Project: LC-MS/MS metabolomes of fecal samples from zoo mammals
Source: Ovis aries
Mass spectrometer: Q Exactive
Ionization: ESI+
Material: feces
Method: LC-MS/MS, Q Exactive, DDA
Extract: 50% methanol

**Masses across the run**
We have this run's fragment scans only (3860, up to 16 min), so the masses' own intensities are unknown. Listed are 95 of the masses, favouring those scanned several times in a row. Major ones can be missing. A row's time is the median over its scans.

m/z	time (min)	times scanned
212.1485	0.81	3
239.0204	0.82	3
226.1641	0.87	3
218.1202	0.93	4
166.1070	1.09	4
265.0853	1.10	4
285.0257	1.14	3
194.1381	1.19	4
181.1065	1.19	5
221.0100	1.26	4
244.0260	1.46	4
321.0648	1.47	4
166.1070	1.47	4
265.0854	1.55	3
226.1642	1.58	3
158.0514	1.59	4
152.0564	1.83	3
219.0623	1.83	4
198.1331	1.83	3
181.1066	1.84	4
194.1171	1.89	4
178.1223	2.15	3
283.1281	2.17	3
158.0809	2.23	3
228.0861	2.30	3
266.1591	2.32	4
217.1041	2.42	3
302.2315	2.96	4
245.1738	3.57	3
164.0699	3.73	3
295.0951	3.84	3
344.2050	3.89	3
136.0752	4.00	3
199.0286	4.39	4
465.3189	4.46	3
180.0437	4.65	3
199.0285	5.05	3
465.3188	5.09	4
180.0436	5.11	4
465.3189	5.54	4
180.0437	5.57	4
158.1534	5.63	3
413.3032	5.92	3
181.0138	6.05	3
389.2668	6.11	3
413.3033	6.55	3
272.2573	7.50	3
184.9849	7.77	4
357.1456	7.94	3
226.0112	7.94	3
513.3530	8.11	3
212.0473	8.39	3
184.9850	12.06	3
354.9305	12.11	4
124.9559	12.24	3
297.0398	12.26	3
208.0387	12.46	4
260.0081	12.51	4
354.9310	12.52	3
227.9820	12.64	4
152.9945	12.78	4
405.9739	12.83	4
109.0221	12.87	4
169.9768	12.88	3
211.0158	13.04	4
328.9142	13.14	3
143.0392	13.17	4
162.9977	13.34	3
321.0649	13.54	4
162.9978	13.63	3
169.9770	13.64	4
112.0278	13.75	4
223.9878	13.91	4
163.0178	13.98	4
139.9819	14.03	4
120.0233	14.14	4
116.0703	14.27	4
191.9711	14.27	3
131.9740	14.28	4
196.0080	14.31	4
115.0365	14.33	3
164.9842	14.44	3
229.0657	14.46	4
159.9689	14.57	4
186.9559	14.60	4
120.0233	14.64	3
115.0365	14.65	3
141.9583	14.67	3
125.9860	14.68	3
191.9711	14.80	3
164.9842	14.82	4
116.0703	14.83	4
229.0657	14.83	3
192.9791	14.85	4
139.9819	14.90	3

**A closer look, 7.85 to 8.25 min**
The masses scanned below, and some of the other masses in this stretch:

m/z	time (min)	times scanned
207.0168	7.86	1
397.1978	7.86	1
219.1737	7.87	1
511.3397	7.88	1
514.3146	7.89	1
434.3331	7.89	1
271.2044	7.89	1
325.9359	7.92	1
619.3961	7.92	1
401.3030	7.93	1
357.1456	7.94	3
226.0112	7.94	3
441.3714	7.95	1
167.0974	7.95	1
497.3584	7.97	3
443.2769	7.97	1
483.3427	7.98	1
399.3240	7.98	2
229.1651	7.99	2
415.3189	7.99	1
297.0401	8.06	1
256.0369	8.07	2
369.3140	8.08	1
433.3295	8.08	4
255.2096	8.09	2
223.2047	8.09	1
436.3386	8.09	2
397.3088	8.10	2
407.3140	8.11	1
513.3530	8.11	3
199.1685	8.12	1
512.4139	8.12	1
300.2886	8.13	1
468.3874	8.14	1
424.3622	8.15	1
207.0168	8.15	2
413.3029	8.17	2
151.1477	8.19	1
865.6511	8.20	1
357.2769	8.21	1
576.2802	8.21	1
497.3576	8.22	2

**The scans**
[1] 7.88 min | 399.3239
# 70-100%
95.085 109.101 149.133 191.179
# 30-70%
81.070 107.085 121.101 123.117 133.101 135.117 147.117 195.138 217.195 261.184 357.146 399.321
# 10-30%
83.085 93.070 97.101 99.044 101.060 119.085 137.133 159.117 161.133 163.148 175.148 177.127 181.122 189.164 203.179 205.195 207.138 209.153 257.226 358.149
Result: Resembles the [M+H-2H2O]+ spectrum of Obeticholic acid (CCC1C(O)C2C3CCC(C(C)CCC(=O)O)C3(C)CCC2C2(C)CCC(O)CC12, m/z 385.3101); the precursor differs by +CH2. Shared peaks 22, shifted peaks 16. Ion formula C27H43O2+. Likely change: one more CH2 (methylated form or homolog). The formula is firmer than the structure.
Assigned peaks: 257.226: C19H29+ (loss of C8H14O2) | 217.195: C16H25+ (loss of C11H18O2) | 209.153: C13H21O2+ (loss of C14H22) | 207.138: C13H19O2+ (loss of C14H24) | 205.195: C15H25+ (loss of C12H18O2) | 203.179: C15H23+ (loss of C12H20O2) | 195.138: C12H19O2+ | 191.179: C14H23+ | 189.164: C14H21+ | 181.122: C11H17O2+ | 177.127: C12H17O+ | 175.148: C13H19+ | 163.148: C12H19+ | 161.133: C12H17+ | 159.117: C12H15+ | 149.133: C11H17+ | 147.117: C11H15+ | 137.133: C10H17+ | 135.117: C10H15+ | 133.101: C10H13+ | 123.117: C9H15+ | 121.101: C9H13+ | 119.085: C9H11+ | 109.101: C8H13+ | 107.085: C8H11+ | 101.060: C5H9O2+ | 99.044: C5H7O2+ | 97.101: C7H13+ | 95.085: C7H11+ | 93.070: C7H9+ | 83.085: C6H11+ | 81.070: C6H9+

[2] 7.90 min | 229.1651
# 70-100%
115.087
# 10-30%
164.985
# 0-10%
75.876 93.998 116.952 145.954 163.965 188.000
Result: The ion is C10H21N4O2+. Confidence 0.99.
Assigned peaks: 115.087: C5H11N2O+ (loss of C5H10N2O)

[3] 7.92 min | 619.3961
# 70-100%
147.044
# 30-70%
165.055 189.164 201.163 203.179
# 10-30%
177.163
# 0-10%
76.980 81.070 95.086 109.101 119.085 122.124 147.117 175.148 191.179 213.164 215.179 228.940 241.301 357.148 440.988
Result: [M+H]+ of C39H54O6; a weak lead is 3-O-cis-Coumaroylmaslinic acid, CC1(C)CCC2(C(=O)O)CCC3(C)C(=CCC4C5(C)CC(O)C(OC(=O)C=Cc6ccc(O)cc6)C(C)(C)C5CCC43C)C2C1 or something close to it. Confidence 0.51. Class: Prenol lipids.
Structure candidates for C39H54O6 [M+H]+, most likely first: 3-O-cis-Coumaroylmaslinic acid, CC1(C)CCC2(C(=O)O)CCC3(C)C(=CCC4C5(C)CC(O)C(OC(=O)C=Cc6ccc(O)cc6)C(C)(C)C5CCC43C)C2C1 (0.18) | CC1CCC2(C(=O)O)CCC3(C)C(=CCC4C5(C)CC(O)C(OC(=O)C=Cc6ccc(O)cc6)C(C)(C)C5CCC43C)C2C1C (0.08) | other (0.74)
Assigned peaks: 215.179: C16H23+ | 213.164: C16H21+ | 203.179: C15H23+ | 201.163: C15H21+ | 191.179: C14H23+ | 189.164: C14H21+ | 177.163: C13H21+ | 175.148: C13H19+ | 165.055: C9H9O3+ | 147.117: C11H15+ | 147.044: C9H7O2+ | 119.085: C9H11+ | 109.101: C8H13+ | 95.086: C7H11+ | 81.070: C6H9+

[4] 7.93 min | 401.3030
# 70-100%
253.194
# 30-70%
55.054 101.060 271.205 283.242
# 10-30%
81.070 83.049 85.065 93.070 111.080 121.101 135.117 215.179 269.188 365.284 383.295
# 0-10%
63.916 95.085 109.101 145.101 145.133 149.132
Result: The ion is C26H41O3+. Confidence 1.00. Class: Steroids and steroid derivatives.
Assigned peaks: 383.295: C26H39O2+ (loss of H2O) | 365.284: C26H37O+ (loss of 2 H2O) | 283.242: C21H31+ (loss of C5H10O3) | 271.205: C19H27O+ (loss of C7H14O2) | 253.194: C19H25+ (loss of C7H16O3) | 215.179: C16H23+ (loss of C10H18O3) | 149.132: C11H17+ | 145.101: C11H13+ | 135.117: C10H15+ | 121.101: C9H13+ | 111.080: C7H11O+ | 109.101: C8H13+ | 101.060: C5H9O2+ | 95.085: C7H11+ | 93.070: C7H9+ | 85.065: C5H9O+ | 83.049: C5H7O+ | 81.070: C6H9+ | 55.054: C4H7+

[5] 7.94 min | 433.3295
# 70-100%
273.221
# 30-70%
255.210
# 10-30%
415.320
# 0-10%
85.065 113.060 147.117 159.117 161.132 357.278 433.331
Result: The ion is C27H45O4+. Confidence 1.00.
Assigned peaks: 433.331: C27H45O4+ (precursor) | 415.320: C27H43O3+ (loss of H2O) | 357.278: C24H37O2+ (loss of C3H8O2) | 273.221: C19H29O+ (loss of C8H16O3) | 255.210: C19H27+ (loss of C8H18O4) | 113.060: C6H9O2+

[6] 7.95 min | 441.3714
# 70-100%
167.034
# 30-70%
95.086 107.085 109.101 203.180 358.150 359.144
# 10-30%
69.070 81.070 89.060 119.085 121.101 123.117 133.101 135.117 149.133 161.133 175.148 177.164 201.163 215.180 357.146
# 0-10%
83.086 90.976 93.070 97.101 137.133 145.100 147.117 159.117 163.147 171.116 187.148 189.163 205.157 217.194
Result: The ion is C30H49O2+. Confidence 1.00.
Assigned peaks: 217.194: C16H25+ | 215.180: C16H23+ | 203.180: C15H23+ | 201.163: C15H21+ | 189.163: C14H21+ | 187.148: C14H19+ | 177.164: C13H21+ | 175.148: C13H19+ | 171.116: C13H15+ | 163.147: C12H19+ | 161.133: C12H17+ | 159.117: C12H15+ | 149.133: C11H17+ | 147.117: C11H15+ | 145.100: C11H13+ | 137.133: C10H17+ | 135.117: C10H15+ | 133.101: C10H13+ | 123.117: C9H15+ | 121.101: C9H13+ | 119.085: C9H11+ | 109.101: C8H13+ | 107.085: C8H11+ | 97.101: C7H13+ | 95.086: C7H11+ | 93.070: C7H9+ | 83.086: C6H11+ | 81.070: C6H9+ | 69.070: C5H9+

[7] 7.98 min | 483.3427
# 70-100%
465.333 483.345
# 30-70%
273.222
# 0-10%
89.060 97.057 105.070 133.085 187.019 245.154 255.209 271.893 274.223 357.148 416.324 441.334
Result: Best ion formula, uncertain: C29H48NaO4+. Confidence 0.86. Class: Prenol lipids. This ion alone may not settle the call.
Assigned peaks: 483.345: C29H48NaO4+ (precursor) | 465.333: C29H46NaO3+ (loss of H2O) | 441.334: C27H46NaO3+ (loss of C2H2O) | 273.222: C19H29O+ | 245.154: C16H21O2+ | 105.070: C8H9+

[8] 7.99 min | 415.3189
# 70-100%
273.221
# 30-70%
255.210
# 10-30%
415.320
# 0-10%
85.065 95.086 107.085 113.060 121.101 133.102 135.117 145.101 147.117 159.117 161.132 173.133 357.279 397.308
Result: The ion is C27H43O3+. Confidence 1.00.
Assigned peaks: 415.320: C27H43O3+ (precursor) | 273.221: C19H29O+ (loss of C8H14O2) | 255.210: C19H27+ (loss of C8H16O3) | 161.132: C12H17+ | 159.117: C12H15+ | 147.117: C11H15+ | 113.060: C6H9O2+

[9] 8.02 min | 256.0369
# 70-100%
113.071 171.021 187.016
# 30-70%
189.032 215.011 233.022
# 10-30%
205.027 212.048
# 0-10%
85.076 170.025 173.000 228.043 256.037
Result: Precursor loses CO2 to 212.048. By mass alone: 113.071 C5H9N2O+.

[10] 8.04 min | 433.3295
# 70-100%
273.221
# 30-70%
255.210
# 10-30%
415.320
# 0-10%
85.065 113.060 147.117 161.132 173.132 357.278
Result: The ion is C27H45O4+. Confidence 1.00.
Assigned peaks: 415.320: C27H43O3+ (loss of H2O) | 357.278: C24H37O2+ (loss of C3H8O2) | 273.221: C19H29O+ (loss of C8H16O3) | 255.210: C19H27+ (loss of C8H18O4) | 113.060: C6H9O2+

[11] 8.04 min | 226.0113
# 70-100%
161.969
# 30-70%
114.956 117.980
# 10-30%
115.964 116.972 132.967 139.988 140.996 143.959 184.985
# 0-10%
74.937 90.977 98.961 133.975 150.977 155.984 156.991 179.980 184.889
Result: Likely inorganic or metal-containing ion. Confidence 0.80.

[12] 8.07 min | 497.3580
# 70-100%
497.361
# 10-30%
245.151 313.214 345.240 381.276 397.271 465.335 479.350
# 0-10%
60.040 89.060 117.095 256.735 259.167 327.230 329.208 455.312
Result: Best ion formula, uncertain: C30H50NaO4+. Confidence 0.79.
Structure candidates for C30H50O4 [M+Na]+, most likely first: Bryodulcosigenin, CC(CCC(O)C(C)(C)O)C1CCC2(C)C3CC=C4C(CCC(O)C4(C)C)C3(C)C(=O)CC12C (0.13) | other (0.87)
Assigned peaks: 497.361: C30H50NaO4+ (precursor) | 479.350: C30H48NaO3+ (loss of H2O) | 465.335: C29H46NaO3+ (loss of CH4O) | 455.312: C27H44NaO4+ (loss of C3H6) | 397.271: C24H38NaO3+ (loss of C6H12O) | 381.276: C24H38NaO2+ (loss of C6H12O2) | 345.240: C20H34NaO3+ (loss of C10H16O) | 329.208: C19H30NaO3+ (loss of C11H20O) | 327.230: C20H32NaO2+ (loss of C10H18O2) | 313.214: C19H30NaO2+ (loss of C11H20O2) | 259.167: C15H24NaO2+ | 245.151: C14H22NaO2+

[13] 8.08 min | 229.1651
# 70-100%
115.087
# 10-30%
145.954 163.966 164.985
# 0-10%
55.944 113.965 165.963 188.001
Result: The ion is C10H21N4O2+. Confidence 0.99.
Assigned peaks: 115.087: C5H11N2O+ (loss of C5H10N2O)

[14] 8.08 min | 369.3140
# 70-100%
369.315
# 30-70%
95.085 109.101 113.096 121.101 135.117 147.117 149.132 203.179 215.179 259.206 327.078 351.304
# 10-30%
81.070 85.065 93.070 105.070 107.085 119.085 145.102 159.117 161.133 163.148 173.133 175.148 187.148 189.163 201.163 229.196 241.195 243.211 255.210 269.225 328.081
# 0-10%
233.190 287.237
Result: The ion is C26H41O+. Confidence 1.00. Class: Steroids and steroid derivatives.
Assigned peaks: 369.315: C26H41O+ (precursor) | 351.304: C26H39+ (loss of H2O) | 287.237: C20H31O+ (loss of C6H10) | 259.206: C18H27O+ (loss of C8H14) | 255.210: C19H27+ (loss of C7H14O) | 243.211: C18H27+ (loss of C8H14O) | 241.195: C18H25+ (loss of C8H16O) | 233.190: C16H25O+ (loss of C10H16) | 215.179: C16H23+ (loss of C10H18O) | 203.179: C15H23+ (loss of C11H18O) | 201.163: C15H21+ (loss of C11H20O) | 189.163: C14H21+ (loss of C12H20O) | 187.148: C14H19+ (loss of C12H22O) | 175.148: C13H19+ (loss of C13H22O) | 173.133: C13H17+ (loss of C13H24O) | 163.148: C12H19+ | 161.133: C12H17+ | 159.117: C12H15+ | 149.132: C11H17+ | 147.117: C11H15+ | 145.102: C11H13+ | 135.117: C10H15+ | 121.101: C9H13+ | 119.085: C9H11+ | 113.096: C7H13O+ | 109.101: C8H13+ | 107.085: C8H11+ | 105.070: C8H9+ | 95.085: C7H11+ | 93.070: C7H9+ | 85.065: C5H9O+ | 81.070: C6H9+

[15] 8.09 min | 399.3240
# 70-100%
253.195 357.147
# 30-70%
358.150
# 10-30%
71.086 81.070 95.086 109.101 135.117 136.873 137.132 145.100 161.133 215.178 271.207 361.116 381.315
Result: Best ion formula, uncertain: C27H43O2+.

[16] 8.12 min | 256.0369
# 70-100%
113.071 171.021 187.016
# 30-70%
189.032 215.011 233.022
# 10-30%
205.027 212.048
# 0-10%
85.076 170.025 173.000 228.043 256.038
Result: Precursor loses CO2 to 212.048. By mass alone: 113.071 C5H9N2O+.

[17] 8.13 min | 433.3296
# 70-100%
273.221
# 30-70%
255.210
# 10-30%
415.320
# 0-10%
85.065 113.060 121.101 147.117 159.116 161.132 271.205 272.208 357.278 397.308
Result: [M+H]+ of C27H44O4; a weak lead is Barbourgenin, CC1C2C(CC3C4CCC5CC(O)CCC5(C)C4CCC32C)OC12CCC(CO)CO2 or something close to it. Confidence 0.51.
Structure candidates for C27H44O4 [M+H]+, most likely first: Barbourgenin, CC1C2C(CC3C4CCC5CC(O)CCC5(C)C4CCC32C)OC12CCC(CO)CO2 (0.05) | CC1C2C(CC3C4CCC5CC(O)CCC5(C)C4CCC32C)OC12CCC(C)(O)CO2 (0.05) | CC1COC2(OC3CC4C5CCC6CC(O)CCC6(C)C5CCC4(C)C3C2C)C(O)C1 (0.04) | CC1COC(C2(O)OC3CC4C5CCC6CC(O)CCC6(C)C5CCC4(C)C3C2C)C1 (0.03) | other (0.83)
Assigned peaks: 415.320: C27H43O3+ (loss of H2O) | 357.278: C24H37O2+ (loss of C3H8O2) | 273.221: C19H29O+ (loss of C8H16O3) | 271.205: C19H27O+ (loss of C8H18O3) | 255.210: C19H27+ (loss of C8H18O4) | 161.132: C12H17+ | 147.117: C11H15+ | 113.060: C6H9O2+

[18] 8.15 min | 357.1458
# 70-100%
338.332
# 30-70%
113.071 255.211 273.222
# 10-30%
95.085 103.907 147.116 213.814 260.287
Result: By mass alone: 147.116 C11H15+, 113.071 C5H9N2O+, 95.085 C7H11+.

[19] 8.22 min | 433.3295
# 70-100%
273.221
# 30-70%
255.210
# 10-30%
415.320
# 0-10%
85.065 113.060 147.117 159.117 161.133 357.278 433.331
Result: The ion is C27H45O4+. Confidence 1.00.
Assigned peaks: 433.331: C27H45O4+ (precursor) | 415.320: C27H43O3+ (loss of H2O) | 357.278: C24H37O2+ (loss of C3H8O2) | 273.221: C19H29O+ (loss of C8H16O3) | 255.210: C19H27+ (loss of C8H18O4) | 113.060: C6H9O2+

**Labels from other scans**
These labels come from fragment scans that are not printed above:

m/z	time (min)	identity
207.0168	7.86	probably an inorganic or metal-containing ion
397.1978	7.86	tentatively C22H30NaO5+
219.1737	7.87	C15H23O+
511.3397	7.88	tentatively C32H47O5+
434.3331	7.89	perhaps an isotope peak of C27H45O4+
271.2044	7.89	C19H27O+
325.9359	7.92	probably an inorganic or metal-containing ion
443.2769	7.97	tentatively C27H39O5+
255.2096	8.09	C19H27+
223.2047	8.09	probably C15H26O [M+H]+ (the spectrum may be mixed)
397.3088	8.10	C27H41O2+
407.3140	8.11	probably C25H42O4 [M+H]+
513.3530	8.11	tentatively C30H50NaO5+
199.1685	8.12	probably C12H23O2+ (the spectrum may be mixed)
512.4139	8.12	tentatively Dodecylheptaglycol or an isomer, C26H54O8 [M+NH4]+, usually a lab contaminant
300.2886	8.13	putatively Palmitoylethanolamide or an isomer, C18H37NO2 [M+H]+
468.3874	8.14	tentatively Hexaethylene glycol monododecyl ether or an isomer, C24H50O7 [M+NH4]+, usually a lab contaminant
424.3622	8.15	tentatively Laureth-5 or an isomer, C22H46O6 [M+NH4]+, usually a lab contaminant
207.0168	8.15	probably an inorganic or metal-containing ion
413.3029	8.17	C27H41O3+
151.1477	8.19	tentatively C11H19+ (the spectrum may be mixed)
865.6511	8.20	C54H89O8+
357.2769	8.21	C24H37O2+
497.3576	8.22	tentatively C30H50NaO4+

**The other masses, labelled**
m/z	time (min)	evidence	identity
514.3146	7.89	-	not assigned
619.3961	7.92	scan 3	tentatively 3-O-cis-Coumaroylmaslinic acid or an isomer, C39H54O6 [M+H]+
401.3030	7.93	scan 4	C26H41O3+
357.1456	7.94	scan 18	not assigned
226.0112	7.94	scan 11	probably an inorganic or metal-containing ion
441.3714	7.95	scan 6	C30H49O2+
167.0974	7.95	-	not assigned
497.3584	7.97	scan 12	tentatively C30H50NaO4+
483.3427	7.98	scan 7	tentatively C29H48NaO4+
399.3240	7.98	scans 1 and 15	C27H43O2+
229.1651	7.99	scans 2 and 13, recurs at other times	C10H21N4O2+ (perhaps background, or a peak's tail)
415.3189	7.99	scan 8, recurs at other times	C27H43O3+ (perhaps background, or a peak's tail)
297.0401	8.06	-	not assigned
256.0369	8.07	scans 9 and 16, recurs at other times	not assigned (perhaps background, or a peak's tail)
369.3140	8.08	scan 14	C26H41O+
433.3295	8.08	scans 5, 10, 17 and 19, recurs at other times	tentatively Barbourgenin or an isomer, C27H44O4 [M+H]+ (perhaps background, or a peak's tail)
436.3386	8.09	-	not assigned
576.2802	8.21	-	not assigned